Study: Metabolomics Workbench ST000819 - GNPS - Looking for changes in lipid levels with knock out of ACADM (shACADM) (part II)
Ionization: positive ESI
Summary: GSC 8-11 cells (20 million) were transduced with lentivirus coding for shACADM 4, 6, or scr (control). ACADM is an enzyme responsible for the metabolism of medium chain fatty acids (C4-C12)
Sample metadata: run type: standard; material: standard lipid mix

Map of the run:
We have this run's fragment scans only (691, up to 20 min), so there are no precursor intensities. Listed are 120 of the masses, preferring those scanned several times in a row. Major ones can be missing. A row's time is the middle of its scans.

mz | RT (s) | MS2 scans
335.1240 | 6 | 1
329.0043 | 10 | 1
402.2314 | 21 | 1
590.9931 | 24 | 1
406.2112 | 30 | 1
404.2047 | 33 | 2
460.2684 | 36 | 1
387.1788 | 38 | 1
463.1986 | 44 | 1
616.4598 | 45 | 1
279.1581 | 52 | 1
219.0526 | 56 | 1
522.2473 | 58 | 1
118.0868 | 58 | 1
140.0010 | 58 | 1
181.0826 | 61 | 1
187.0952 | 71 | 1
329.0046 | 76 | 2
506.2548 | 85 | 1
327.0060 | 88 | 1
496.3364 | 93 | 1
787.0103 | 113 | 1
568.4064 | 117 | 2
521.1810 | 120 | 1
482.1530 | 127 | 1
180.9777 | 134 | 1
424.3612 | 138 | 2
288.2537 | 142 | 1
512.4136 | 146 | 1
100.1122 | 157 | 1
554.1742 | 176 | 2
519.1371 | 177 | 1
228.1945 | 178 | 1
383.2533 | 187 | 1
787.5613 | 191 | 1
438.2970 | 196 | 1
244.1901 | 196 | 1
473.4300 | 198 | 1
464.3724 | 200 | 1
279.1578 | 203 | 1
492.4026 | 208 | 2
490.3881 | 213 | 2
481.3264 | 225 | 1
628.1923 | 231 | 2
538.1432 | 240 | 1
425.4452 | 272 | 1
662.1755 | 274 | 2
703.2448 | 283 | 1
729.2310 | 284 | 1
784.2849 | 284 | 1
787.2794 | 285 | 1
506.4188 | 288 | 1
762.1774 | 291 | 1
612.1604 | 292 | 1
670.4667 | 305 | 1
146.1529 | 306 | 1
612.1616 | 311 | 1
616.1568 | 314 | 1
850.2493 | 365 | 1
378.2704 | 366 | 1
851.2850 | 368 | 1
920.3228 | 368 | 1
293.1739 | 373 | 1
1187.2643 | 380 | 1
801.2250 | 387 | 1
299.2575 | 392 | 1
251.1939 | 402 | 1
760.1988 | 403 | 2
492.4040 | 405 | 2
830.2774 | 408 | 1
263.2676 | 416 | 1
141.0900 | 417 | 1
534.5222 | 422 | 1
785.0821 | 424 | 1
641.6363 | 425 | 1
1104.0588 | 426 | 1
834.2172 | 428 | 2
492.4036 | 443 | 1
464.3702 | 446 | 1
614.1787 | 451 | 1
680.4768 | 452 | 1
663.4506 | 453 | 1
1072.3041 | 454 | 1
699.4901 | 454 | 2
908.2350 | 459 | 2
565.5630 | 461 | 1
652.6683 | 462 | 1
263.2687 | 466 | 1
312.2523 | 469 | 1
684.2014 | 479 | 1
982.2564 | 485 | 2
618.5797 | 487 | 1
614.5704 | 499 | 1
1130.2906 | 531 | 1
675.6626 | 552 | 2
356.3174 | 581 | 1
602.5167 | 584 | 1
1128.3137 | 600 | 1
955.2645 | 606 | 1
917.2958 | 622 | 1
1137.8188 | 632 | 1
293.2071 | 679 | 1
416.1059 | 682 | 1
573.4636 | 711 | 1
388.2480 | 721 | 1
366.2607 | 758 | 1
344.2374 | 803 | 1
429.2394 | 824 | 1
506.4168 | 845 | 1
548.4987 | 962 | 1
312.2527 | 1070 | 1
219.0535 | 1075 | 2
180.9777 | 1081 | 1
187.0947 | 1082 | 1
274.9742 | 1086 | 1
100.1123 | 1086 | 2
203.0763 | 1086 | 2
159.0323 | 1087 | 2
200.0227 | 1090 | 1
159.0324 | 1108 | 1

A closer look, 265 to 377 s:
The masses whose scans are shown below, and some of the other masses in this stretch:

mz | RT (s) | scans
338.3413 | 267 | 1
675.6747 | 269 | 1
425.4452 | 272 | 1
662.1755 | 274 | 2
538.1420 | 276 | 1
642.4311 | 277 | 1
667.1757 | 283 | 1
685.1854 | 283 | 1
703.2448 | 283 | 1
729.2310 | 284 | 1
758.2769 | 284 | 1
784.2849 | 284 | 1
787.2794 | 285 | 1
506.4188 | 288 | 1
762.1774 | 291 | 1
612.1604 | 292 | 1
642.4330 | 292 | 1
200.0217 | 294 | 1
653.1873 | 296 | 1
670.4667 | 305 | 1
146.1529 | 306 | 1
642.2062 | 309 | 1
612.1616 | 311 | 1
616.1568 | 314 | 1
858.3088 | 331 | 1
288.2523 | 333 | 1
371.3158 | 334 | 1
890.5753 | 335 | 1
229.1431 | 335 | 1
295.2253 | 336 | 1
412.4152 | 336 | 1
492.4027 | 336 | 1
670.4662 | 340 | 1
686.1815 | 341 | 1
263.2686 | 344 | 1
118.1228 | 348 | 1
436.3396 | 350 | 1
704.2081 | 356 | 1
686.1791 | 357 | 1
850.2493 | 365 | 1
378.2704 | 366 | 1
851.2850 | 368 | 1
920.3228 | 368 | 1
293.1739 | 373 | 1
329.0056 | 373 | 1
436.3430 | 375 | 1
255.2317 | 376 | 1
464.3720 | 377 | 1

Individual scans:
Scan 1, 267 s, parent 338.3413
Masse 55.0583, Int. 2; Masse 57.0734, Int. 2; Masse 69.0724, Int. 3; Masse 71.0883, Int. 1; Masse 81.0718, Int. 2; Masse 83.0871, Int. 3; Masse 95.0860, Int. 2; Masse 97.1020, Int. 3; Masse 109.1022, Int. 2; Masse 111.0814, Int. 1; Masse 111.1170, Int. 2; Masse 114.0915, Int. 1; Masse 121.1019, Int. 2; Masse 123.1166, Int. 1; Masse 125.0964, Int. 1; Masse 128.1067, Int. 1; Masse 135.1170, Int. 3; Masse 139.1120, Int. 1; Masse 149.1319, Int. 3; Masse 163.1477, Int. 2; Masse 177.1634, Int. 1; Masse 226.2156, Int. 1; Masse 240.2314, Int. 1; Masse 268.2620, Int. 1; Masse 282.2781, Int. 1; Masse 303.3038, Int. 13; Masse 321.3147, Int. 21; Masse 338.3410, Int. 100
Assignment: Ion formula C22H44NO+; adduct and structure open. Confidence 1.00.
Fragment ions:
338.3410 C22H44NO+ (precursor)
321.3147 C22H41O+
303.3038 C22H39+
282.2781 C18H36NO+
268.2620 C17H34NO+
240.2314 C15H30NO+
226.2156 C14H28NO+
177.1634 C13H21+
163.1477 C12H19+
149.1319 C11H17+
139.1120 C9H15O+
135.1170 C10H15+
128.1067 C7H14NO+
125.0964 C8H13O+
123.1166 C9H15+
114.0915 C6H12NO+
111.1170 C8H15+
95.0860 C7H11+

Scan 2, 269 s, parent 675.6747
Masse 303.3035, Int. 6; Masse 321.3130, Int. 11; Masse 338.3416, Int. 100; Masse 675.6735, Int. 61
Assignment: Ion formula C44H87N2O2+; adduct and structure open. Confidence 0.98.
Fragment ions:
675.6735 C44H87N2O2+ (precursor)
338.3416 C22H44NO+
321.3130 C22H41O+
303.3035 C22H39+

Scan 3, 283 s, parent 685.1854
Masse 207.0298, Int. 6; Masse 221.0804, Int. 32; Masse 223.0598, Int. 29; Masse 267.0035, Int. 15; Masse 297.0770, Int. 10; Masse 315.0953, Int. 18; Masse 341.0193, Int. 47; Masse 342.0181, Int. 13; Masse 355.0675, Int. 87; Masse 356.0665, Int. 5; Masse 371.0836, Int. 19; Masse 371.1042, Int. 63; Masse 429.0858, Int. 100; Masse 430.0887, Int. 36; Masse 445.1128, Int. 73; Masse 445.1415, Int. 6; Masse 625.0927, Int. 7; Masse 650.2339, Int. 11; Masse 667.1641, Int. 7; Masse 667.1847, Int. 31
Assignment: Likely siloxane background ion. Confidence 0.95.

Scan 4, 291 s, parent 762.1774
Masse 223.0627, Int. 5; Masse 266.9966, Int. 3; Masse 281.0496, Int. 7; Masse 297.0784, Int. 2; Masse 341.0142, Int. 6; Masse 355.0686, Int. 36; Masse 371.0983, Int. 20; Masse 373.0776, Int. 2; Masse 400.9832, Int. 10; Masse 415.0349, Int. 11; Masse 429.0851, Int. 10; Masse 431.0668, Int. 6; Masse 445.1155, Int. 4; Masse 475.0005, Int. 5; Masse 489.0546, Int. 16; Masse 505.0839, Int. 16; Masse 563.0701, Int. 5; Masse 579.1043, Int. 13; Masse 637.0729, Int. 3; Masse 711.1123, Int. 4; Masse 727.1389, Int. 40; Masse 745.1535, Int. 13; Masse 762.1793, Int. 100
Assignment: Mass differences fit NH3 to 745.1535, H2O + NH3 to 727.1389. Formula: undetermined. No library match.

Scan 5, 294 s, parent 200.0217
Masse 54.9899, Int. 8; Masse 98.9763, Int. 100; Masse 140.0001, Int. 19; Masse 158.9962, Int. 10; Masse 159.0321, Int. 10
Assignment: Likely calcium adduct ion: CaC6H10NO4+. Confidence 0.80.

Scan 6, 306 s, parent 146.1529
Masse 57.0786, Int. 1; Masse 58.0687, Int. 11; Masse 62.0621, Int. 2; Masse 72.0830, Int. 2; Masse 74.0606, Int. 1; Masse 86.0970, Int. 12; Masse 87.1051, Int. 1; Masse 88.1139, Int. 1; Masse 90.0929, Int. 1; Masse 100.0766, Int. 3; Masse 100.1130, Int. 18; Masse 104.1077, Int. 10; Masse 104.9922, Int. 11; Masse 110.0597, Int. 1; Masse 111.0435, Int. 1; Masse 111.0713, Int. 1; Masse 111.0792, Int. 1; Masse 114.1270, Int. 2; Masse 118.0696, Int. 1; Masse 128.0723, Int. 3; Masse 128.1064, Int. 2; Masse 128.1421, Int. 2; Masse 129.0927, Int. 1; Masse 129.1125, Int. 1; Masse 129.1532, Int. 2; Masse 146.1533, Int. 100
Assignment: Ion formula probably C8H20NO+. The call may need more than this one scan.

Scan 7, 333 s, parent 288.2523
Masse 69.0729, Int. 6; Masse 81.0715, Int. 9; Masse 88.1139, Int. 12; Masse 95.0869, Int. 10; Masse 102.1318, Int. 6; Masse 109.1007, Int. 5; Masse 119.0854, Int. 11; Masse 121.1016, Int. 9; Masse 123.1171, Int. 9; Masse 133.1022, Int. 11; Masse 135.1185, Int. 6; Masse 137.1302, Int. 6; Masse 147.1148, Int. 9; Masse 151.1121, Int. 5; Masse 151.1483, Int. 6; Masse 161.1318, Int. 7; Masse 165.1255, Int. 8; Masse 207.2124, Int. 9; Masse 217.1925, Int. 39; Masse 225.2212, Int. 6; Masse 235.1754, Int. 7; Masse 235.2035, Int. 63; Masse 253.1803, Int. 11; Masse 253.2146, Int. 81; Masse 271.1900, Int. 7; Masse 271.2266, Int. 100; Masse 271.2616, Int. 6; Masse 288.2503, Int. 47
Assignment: Ion formula probably C16H34NO3+. The call may need more than this one scan. Confidence 0.55.
Fragment ions:
288.2503 C16H34NO3+ (precursor)
271.2266 C16H31O3+
253.2146 C16H29O2+
235.2035 C16H27O+
225.2212 C15H29O+
151.1483 C11H19+
151.1121 C10H15O+
123.1171 C9H15+
121.1016 C9H13+
119.0854 C9H11+
109.1007 C8H13+

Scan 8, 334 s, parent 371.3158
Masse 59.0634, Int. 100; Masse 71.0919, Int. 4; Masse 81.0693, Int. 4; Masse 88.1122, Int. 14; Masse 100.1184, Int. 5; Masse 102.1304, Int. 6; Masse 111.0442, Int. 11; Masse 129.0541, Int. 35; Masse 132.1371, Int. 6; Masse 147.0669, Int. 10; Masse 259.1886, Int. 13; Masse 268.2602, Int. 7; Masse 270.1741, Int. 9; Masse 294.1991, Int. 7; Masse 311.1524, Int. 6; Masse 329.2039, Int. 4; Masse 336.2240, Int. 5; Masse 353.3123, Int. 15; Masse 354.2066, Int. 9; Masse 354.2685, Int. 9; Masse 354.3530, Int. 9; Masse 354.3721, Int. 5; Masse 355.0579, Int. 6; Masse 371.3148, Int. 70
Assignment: By mass alone: 132.1371 C7H18NO+, 111.0442 C6H7O2+, 88.1122 C5H14N+. Formula: undetermined. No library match.

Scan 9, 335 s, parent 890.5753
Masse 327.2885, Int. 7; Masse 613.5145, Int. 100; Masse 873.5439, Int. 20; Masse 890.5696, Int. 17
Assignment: C46H85NO13P+; most likely C46H81O13P as [M+NH4]+. No structure assigned. Confidence 0.99.
Fragment ions:
890.5696 C46H85NO13P+ (precursor)
873.5439 C46H82O13P+
613.5145 C40H69O4+
327.2885 C20H39O3+

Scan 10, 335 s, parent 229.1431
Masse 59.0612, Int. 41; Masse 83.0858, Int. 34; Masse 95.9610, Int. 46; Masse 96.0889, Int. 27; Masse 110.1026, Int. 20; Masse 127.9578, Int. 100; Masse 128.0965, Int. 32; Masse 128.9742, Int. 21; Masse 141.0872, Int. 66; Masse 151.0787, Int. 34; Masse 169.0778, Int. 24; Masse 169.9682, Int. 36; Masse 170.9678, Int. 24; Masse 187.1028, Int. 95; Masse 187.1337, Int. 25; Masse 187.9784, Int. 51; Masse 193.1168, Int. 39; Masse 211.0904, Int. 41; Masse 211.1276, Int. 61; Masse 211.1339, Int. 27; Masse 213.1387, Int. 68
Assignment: Mass differences fit H2O to 211.1339, C2H2O to 187.1337, C6H10O4 to 83.0858. By mass alone: 83.0858 C6H11+, 59.0612 C2H7N2+. Formula: undetermined. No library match.

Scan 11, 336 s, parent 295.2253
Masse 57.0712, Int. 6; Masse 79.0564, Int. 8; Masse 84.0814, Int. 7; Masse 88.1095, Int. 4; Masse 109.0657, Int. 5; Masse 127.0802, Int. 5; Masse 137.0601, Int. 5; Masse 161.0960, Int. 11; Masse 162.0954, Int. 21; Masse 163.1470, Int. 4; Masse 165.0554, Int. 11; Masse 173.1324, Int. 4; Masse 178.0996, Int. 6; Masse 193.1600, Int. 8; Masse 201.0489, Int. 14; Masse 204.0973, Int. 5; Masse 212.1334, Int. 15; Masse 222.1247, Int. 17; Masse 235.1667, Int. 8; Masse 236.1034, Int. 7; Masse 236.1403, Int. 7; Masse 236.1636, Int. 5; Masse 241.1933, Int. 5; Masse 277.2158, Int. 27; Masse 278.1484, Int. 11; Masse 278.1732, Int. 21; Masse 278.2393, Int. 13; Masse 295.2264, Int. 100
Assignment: Mass differences fit H2O to 277.2158, 3 H2O to 241.1933. By mass alone: 163.1470 C12H19+, 137.0601 C8H9O2+, 84.0814 C5H10N+. Commonly read as 84.0814 (lysine or pipecolate immonium), though other structures fit. Formula: undetermined. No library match.

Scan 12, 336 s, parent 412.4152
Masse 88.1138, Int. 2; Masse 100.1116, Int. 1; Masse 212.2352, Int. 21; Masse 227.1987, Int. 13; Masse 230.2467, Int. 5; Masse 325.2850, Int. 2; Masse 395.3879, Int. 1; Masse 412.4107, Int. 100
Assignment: Ion formula probably C26H54NO2+. A better scan would help confirm this.

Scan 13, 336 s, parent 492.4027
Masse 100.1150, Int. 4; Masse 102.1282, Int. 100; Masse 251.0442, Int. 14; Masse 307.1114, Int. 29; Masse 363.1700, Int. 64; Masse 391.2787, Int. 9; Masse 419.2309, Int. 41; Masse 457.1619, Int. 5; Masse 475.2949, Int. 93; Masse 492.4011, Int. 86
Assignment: Ion formula probably C30H54NO4+. The call may need more than this one scan. Much of the strong signal is not assigned to this ion.

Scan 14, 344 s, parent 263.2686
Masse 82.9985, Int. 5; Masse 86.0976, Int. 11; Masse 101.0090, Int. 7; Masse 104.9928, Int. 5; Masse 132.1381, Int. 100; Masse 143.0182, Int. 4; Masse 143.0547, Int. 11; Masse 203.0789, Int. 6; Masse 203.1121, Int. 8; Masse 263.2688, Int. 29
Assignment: Ion formula probably C14H35N2O2+. Another ion of the same compound would help confirm this. Confidence 0.63.
Fragment ions:
263.2688 C14H35N2O2+ (precursor)
132.1381 C7H18NO+

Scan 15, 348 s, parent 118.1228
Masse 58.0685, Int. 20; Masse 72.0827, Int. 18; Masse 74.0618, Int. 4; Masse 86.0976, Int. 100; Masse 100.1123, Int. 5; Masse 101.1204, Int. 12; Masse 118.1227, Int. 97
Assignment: Mass differences fit CH4O to 86.0976. By mass alone: 100.1123 C6H14N+. Formula: undetermined. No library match.

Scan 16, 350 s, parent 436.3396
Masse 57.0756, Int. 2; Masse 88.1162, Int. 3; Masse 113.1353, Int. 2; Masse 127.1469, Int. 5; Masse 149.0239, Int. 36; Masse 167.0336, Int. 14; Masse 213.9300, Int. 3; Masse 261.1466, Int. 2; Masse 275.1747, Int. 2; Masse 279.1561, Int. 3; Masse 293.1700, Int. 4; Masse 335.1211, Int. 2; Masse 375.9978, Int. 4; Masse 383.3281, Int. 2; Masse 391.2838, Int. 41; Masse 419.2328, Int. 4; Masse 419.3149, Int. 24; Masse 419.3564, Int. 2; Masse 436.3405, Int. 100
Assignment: Mass differences fit NH3 to 419.3149, C2H7N to 391.2838. By mass alone: 127.1469 C9H19+. Formula: undetermined. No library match.

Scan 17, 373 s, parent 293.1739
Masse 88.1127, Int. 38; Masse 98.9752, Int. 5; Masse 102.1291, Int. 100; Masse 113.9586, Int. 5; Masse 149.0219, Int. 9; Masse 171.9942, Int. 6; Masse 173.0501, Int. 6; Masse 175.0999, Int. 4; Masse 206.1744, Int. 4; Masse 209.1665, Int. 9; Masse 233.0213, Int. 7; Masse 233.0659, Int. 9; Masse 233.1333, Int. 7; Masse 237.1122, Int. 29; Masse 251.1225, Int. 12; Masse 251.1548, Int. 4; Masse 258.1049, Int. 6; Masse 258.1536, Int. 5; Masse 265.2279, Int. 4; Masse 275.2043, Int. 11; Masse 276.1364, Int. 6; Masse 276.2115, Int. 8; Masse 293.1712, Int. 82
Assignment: Ion formula probably C17H25O4+. The call may need more than this one scan.

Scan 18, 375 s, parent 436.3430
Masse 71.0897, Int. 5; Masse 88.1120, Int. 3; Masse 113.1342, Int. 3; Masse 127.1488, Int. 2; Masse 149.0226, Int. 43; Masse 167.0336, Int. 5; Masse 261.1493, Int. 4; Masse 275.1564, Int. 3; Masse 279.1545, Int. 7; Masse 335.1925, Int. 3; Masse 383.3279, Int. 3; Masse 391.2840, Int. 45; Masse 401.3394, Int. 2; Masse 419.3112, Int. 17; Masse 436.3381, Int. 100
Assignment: Mass differences fit C2H7N to 391.2840. By mass alone: 88.1120 C5H14N+. Formula: undetermined. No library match.

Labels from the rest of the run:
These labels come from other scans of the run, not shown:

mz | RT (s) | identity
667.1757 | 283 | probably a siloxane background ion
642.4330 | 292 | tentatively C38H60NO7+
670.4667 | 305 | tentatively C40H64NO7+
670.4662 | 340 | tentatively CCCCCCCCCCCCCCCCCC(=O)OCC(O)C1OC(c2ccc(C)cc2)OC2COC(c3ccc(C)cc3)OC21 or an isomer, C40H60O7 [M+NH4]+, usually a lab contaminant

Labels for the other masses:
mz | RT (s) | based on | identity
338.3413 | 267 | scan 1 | C22H44NO+
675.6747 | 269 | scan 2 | C44H87N2O2+
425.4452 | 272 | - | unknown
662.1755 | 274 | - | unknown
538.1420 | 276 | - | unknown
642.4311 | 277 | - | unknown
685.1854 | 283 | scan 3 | probably a siloxane background ion
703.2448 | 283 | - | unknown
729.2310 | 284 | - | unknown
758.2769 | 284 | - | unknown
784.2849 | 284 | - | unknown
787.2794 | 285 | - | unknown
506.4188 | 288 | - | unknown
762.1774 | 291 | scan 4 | unknown
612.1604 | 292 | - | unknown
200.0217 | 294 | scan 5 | probably a calcium adduct ion
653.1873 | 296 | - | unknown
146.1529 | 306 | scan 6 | tentatively C8H20NO+
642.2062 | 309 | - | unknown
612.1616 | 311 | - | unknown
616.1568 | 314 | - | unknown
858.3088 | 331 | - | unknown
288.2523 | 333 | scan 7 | tentatively C16H34NO3+
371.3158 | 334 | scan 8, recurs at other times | unknown (perhaps background, or a peak's tail)
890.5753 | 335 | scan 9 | probably C46H81O13P [M+NH4]+
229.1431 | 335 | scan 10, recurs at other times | unknown (perhaps background, or a peak's tail)
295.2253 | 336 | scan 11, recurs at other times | unknown (perhaps background, or a peak's tail)
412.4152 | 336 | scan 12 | tentatively C26H54NO2+
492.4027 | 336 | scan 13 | tentatively C30H54NO4+ (the spectrum may be mixed)
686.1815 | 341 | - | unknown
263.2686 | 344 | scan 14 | tentatively C14H35N2O2+
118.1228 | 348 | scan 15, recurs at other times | unknown (perhaps background, or a peak's tail)
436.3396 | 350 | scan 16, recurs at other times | unknown (perhaps background, or a peak's tail)
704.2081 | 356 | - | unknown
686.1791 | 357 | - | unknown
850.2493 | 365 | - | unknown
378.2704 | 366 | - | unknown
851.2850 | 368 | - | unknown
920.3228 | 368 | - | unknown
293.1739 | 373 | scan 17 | tentatively C17H25O4+
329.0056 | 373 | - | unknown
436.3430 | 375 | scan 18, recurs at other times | unknown (perhaps background, or a peak's tail)
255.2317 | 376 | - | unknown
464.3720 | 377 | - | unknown